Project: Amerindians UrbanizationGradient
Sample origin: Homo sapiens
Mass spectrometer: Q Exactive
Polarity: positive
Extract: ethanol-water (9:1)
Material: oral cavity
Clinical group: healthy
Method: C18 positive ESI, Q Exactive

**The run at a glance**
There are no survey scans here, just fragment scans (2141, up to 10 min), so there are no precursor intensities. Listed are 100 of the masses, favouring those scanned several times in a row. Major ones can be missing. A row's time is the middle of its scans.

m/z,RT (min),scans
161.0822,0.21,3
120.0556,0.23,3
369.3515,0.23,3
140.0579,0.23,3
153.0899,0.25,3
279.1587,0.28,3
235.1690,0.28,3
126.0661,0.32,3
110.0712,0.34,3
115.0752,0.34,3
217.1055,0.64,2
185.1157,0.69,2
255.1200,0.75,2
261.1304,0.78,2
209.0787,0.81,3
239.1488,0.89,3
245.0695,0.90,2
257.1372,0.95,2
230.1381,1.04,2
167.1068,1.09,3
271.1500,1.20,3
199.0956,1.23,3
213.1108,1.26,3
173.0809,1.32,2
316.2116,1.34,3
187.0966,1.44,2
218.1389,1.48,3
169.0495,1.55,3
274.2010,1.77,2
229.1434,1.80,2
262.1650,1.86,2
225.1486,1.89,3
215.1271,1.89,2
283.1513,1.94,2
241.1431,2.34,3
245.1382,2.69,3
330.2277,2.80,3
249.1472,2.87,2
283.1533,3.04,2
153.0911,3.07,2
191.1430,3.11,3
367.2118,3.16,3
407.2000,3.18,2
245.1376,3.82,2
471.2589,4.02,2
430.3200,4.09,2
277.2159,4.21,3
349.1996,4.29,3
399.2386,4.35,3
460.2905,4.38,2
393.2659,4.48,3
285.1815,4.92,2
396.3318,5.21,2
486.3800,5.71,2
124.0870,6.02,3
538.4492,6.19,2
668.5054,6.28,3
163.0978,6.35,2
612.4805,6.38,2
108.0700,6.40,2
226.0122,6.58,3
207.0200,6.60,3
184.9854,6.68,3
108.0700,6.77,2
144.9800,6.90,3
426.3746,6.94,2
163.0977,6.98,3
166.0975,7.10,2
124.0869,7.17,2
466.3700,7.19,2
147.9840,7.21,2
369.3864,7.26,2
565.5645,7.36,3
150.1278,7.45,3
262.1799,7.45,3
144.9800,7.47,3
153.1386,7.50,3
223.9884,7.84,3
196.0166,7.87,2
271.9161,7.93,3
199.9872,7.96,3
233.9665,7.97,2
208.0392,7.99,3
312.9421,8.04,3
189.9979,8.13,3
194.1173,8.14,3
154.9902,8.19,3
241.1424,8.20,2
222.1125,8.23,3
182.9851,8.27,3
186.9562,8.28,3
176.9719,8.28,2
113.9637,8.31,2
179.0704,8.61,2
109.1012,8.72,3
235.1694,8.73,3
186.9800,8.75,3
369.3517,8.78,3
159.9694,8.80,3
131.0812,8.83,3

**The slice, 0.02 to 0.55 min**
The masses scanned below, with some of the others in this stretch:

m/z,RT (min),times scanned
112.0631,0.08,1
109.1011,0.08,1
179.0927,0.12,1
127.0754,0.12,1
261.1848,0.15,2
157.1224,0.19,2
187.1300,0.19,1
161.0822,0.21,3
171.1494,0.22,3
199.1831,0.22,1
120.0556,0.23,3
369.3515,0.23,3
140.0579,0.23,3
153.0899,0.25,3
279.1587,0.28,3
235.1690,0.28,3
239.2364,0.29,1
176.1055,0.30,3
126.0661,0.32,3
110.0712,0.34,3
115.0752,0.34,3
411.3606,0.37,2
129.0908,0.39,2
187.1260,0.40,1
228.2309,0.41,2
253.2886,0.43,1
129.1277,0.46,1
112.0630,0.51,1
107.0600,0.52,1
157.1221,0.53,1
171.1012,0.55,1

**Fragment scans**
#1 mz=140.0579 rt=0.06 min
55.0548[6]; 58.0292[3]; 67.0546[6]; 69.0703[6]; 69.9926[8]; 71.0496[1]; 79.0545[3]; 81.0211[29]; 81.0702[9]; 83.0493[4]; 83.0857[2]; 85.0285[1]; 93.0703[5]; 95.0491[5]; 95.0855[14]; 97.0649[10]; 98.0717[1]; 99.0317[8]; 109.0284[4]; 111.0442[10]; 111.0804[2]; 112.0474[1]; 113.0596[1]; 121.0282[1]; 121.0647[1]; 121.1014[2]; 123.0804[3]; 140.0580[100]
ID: Low-mass fragments fit 79.0545 C6H7+, 67.0546 C5H7+. No confident formula. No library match.

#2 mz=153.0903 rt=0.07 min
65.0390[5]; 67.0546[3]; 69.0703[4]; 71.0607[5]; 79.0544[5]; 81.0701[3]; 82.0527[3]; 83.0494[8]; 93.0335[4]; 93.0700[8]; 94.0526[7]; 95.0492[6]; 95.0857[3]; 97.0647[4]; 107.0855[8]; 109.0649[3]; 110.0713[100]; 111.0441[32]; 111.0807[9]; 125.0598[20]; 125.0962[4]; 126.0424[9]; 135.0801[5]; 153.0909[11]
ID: Likely formula C9H12O2 ([M+H]+, ion C9H13O2+).

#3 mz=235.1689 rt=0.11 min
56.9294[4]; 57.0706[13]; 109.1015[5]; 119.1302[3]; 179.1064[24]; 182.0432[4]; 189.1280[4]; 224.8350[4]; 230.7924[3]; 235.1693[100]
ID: [M+H]+ of C15H22O2; best candidate, uncertain: 3,5-Ditert-butyl-4-hydroxybenzaldehyde, CC(C)(C)c1cc(C=O)cc(C(C)(C)C)c1O. (p = 0.52).
Structure candidates for C15H22O2 [M+H]+, most likely first: 3,5-Ditert-butyl-4-hydroxybenzaldehyde, CC(C)(C)c1cc(C=O)cc(C(C)(C)C)c1O, p=52% | 3,5-Di-tert-butylsalicylaldehyde, CC(C)(C)c1cc(C=O)c(O)c(C(C)(C)C)c1, p=8% | none of these, p=40%
Peaks: 235.1693 C15H23O2+ precursor | 189.1280 C13H17O+ | 179.1064 C11H15O2+ | 109.1015 C8H13+ | 57.0706 C4H9+

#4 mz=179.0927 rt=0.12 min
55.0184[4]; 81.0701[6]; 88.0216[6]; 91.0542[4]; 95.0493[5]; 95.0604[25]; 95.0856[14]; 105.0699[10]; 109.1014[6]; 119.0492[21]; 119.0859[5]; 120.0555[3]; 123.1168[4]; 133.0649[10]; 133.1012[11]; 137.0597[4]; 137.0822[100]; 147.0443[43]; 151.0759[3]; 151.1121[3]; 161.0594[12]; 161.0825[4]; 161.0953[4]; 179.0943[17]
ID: Likely formula C8H10N4O ([M+H]+, ion C8H11N4O+). This scan alone may not settle the call. (p = 0.77).
Peaks: 179.0943 C8H11N4O+ precursor | 161.0594 C8H7N3O+• | 137.0822 C6H9N4+ | 95.0604 C5H7N2+ | 95.0493 C6H7O+ | 81.0701 C6H9+

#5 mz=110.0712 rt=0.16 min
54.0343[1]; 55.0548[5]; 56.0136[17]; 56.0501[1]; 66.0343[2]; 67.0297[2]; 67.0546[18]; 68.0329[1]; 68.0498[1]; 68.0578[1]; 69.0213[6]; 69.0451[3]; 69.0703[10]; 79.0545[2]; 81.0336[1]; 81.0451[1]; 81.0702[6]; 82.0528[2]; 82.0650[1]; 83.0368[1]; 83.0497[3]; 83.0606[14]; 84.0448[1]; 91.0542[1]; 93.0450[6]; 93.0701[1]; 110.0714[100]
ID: Likely formula C5H7N3 ([M+H]+, ion C5H8N3+).

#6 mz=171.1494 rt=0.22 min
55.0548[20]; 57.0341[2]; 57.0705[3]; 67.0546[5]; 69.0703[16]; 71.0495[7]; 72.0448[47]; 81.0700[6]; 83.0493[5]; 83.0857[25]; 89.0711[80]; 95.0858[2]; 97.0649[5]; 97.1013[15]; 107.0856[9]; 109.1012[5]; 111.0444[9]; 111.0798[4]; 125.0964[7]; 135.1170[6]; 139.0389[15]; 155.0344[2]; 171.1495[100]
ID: Tentatively 3-Cyclohexyl-1,1-dimethylurea, CN(C)C(=O)NC1CCCCC1 or a related isomer (C9H18N2O, [M+H]+). (p = 0.52).
Structure candidates for C9H18N2O [M+H]+, most likely first: 3-Cyclohexyl-1,1-dimethylurea, CN(C)C(=O)NC1CCCCC1, p=30% | none of these, p=70%
Peaks: 171.1495 C9H19N2O+ precursor | 111.0798 C7H11O+ | 109.1012 C8H13+ | 107.0856 C8H11+ | 97.1013 C7H13+ | 97.0649 C6H9O+ | 89.0711 C3H9N2O+ | 83.0857 C6H11+ | 83.0493 C5H7O+ | 81.0700 C6H9+ | 72.0448 C3H6NO+ | 71.0495 C4H7O+ | 69.0703 C5H9+ | 67.0546 C5H7+ | 55.0548 C4H7+

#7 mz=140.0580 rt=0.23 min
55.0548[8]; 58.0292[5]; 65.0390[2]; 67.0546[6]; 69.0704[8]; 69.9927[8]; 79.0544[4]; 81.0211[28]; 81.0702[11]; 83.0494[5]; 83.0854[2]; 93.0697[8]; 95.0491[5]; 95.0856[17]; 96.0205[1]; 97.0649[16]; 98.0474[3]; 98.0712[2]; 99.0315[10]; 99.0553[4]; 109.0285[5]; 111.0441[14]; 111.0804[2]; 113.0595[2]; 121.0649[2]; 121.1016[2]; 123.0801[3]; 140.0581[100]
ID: Precursor loses C2H2O to 98.0474. Low-mass fragments fit 99.0553 C4H7N2O+, 79.0544 C6H7+, 67.0546 C5H7+, 65.0390 C5H5+. No confident formula. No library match.

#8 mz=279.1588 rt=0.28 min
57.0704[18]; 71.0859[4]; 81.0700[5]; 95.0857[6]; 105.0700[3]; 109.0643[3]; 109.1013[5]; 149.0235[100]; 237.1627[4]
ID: Likely formula C16H22O4 ([M+H]+, ion C16H23O4+). (p = 0.98). Likely class: Benzene and substituted derivatives.
Peaks: 149.0235 C8H5O3+ | 109.1013 C8H13+ | 95.0857 C7H11+ | 81.0700 C6H9+ | 57.0704 C4H9+

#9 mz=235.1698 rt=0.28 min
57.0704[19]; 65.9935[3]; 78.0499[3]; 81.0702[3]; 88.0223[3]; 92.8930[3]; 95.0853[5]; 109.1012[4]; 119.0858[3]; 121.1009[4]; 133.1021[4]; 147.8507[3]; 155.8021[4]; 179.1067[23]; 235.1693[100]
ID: [M+H]+ of C15H22O2, probably 3,5-Ditert-butyl-4-hydroxybenzaldehyde, CC(C)(C)c1cc(C=O)cc(C(C)(C)C)c1O. This scan alone may not settle the call. (p = 0.70).
Structure candidates for C15H22O2 [M+H]+, most likely first: 3,5-Ditert-butyl-4-hydroxybenzaldehyde, CC(C)(C)c1cc(C=O)cc(C(C)(C)C)c1O, p=70% | 3,5-Di-tert-butylsalicylaldehyde, CC(C)(C)c1cc(C=O)c(O)c(C(C)(C)C)c1, p=8% | none of these, p=22%
Peaks: 235.1693 C15H23O2+ precursor | 179.1067 C11H15O2+ (piece *c1cc(C=O)cc(C(C)(C)C)c1O) | 119.0858 C9H11+ | 109.1012 C8H13+ | 95.0853 C7H11+ | 81.0702 C6H9+ | 57.0704 C4H9+ (piece *C(C)(C)C)

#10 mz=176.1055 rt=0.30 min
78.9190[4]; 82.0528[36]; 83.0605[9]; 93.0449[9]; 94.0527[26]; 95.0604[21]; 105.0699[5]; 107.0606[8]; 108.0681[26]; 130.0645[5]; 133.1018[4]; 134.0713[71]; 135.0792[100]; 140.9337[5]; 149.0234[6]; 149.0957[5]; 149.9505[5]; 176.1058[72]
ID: Best ion formula, uncertain: C9H15NNaO+. This ion alone may not settle the call.

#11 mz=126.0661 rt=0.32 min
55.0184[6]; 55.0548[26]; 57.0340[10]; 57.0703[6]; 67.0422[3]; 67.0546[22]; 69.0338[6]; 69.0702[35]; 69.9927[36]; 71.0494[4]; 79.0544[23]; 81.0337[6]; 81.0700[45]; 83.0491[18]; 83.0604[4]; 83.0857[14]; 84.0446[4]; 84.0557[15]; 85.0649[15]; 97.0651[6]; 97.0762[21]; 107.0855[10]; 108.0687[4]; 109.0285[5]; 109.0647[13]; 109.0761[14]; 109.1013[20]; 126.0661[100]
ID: The ion is C5H8N3O+. This scan alone may not settle the call.

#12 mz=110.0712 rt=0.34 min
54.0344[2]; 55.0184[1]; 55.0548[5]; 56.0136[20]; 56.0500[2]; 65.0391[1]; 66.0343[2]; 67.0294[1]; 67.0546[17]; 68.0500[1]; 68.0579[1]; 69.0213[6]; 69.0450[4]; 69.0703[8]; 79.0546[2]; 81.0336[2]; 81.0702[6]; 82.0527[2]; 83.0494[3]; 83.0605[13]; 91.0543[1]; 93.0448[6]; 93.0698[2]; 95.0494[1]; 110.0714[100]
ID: Likely formula C5H7N3 ([M+H]+, ion C5H8N3+).

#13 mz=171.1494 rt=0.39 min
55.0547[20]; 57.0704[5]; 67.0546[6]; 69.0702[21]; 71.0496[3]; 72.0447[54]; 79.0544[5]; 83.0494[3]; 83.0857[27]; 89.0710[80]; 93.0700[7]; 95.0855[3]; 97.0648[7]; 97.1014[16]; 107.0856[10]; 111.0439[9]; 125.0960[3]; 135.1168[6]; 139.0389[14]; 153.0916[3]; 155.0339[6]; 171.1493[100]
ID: [M+H]+ of C9H18N2O; best candidate, uncertain: 3-Cyclohexyl-1,1-dimethylurea, CN(C)C(=O)NC1CCCCC1. (p = 0.59).
Structure candidates for C9H18N2O [M+H]+, most likely first: 3-Cyclohexyl-1,1-dimethylurea, CN(C)C(=O)NC1CCCCC1, p=59% | none of these, p=41%
Peaks: 171.1493 C9H19N2O+ precursor | 107.0856 C8H11+ | 97.1014 C7H13+ | 97.0648 C6H9O+ | 93.0700 C7H9+ | 89.0710 C3H9N2O+ | 83.0857 C6H11+ | 79.0544 C6H7+ | 72.0447 C3H6NO+ | 69.0702 C5H9+ | 67.0546 C5H7+ | 57.0704 C4H9+ | 55.0547 C4H7+

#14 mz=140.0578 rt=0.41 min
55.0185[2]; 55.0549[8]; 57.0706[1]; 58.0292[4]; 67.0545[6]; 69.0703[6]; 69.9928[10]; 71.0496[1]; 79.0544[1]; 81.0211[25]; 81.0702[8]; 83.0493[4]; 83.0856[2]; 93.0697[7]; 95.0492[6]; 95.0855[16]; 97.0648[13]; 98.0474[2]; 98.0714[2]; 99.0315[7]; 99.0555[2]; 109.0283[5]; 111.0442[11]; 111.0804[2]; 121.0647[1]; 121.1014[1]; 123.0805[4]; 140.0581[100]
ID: Low-mass fragments fit 99.0555 C4H7N2O+, 71.0496 C4H7O+, 67.0545 C5H7+. No confident formula. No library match.

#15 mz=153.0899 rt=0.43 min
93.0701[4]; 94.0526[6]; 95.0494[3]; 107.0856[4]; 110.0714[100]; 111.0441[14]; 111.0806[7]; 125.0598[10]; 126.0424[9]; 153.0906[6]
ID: Likely formula C9H12O2 ([M+H]+, ion C9H13O2+).

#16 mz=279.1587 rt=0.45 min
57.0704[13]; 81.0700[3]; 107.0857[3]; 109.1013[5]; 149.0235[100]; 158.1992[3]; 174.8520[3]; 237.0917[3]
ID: Likely formula C16H22O4 ([M+H]+, ion C16H23O4+). (p = 0.96). Likely class: Benzene and substituted derivatives.
Peaks: 149.0235 C8H5O3+ | 109.1013 C8H13+ | 57.0704 C4H9+

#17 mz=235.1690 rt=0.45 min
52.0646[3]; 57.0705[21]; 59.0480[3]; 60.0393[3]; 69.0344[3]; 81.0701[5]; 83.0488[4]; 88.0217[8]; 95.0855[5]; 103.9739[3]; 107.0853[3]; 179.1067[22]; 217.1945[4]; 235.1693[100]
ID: Likely 3,5-Ditert-butyl-4-hydroxybenzaldehyde, CC(C)(C)c1cc(C=O)cc(C(C)(C)C)c1O or a close isomer (C15H22O2, [M+H]+). (p = 0.78).
Structure candidates for C15H22O2 [M+H]+, most likely first: 3,5-Ditert-butyl-4-hydroxybenzaldehyde, CC(C)(C)c1cc(C=O)cc(C(C)(C)C)c1O, p=48% | 3,5-Di-tert-butylsalicylaldehyde, CC(C)(C)c1cc(C=O)c(O)c(C(C)(C)C)c1, p=9% | none of these, p=43%
Peaks: 235.1693 C15H23O2+ precursor | 179.1067 C11H15O2+ | 107.0853 C8H11+ | 95.0855 C7H11+ | 83.0488 C5H7O+ | 81.0701 C6H9+ | 69.0344 C4H5O+ | 57.0705 C4H9+

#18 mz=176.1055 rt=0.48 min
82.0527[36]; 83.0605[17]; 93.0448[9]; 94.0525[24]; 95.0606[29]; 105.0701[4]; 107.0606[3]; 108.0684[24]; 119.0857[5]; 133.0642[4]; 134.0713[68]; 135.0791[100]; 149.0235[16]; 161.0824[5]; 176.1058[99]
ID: Low-mass fragments fit 119.0857 C9H11+. No confident formula. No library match.

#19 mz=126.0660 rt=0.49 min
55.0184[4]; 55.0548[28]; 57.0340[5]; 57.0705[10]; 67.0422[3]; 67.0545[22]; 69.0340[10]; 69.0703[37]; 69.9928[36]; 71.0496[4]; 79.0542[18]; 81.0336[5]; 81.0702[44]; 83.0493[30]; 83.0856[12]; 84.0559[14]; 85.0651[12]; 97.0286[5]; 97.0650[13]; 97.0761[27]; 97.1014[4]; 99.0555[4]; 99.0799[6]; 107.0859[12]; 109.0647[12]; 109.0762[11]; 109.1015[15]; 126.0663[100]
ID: The ion is C5H8N3O+. This scan alone may not settle the call.

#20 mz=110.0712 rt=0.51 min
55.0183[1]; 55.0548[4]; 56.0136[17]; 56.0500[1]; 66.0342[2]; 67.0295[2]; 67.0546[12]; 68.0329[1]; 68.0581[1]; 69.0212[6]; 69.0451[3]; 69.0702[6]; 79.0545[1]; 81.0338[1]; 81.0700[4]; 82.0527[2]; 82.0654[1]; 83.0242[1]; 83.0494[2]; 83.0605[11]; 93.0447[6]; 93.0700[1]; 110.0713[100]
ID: Likely formula C5H7N3 ([M+H]+, ion C5H8N3+).

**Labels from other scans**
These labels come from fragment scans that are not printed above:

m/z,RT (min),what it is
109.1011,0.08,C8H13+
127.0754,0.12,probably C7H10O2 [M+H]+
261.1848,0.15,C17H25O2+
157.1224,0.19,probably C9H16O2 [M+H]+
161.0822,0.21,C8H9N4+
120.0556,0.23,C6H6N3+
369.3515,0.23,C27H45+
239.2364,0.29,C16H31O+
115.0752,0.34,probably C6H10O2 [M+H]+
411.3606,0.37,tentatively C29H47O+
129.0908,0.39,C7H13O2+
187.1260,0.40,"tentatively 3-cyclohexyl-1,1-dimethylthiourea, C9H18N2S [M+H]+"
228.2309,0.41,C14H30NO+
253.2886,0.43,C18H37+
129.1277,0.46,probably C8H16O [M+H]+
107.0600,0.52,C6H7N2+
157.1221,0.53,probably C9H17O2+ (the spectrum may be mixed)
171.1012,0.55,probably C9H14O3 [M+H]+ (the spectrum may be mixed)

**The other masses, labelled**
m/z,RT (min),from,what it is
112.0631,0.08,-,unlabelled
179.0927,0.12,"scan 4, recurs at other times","probably C8H10N4O [M+H]+ (perhaps background, or a peak's tail)"
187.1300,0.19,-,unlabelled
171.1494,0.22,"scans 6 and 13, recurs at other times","tentatively 3-Cyclohexyl-1,1-dimethylurea or an isomer, C9H18N2O [M+H]+ (perhaps background, or a peak's tail)"
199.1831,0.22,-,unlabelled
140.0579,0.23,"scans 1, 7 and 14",unlabelled
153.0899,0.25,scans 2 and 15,probably C9H12O2 [M+H]+
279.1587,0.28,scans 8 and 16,probably C16H22O4 [M+H]+
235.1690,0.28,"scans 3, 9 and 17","likely 3,5-Ditert-butyl-4-hydroxybenzaldehyde, C15H22O2 [M+H]+, usually a lab contaminant"
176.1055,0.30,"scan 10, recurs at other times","tentatively C9H15NNaO+ (perhaps background, or a peak's tail)"
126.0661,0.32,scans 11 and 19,probably C5H8N3O+
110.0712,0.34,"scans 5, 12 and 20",probably C5H7N3 [M+H]+
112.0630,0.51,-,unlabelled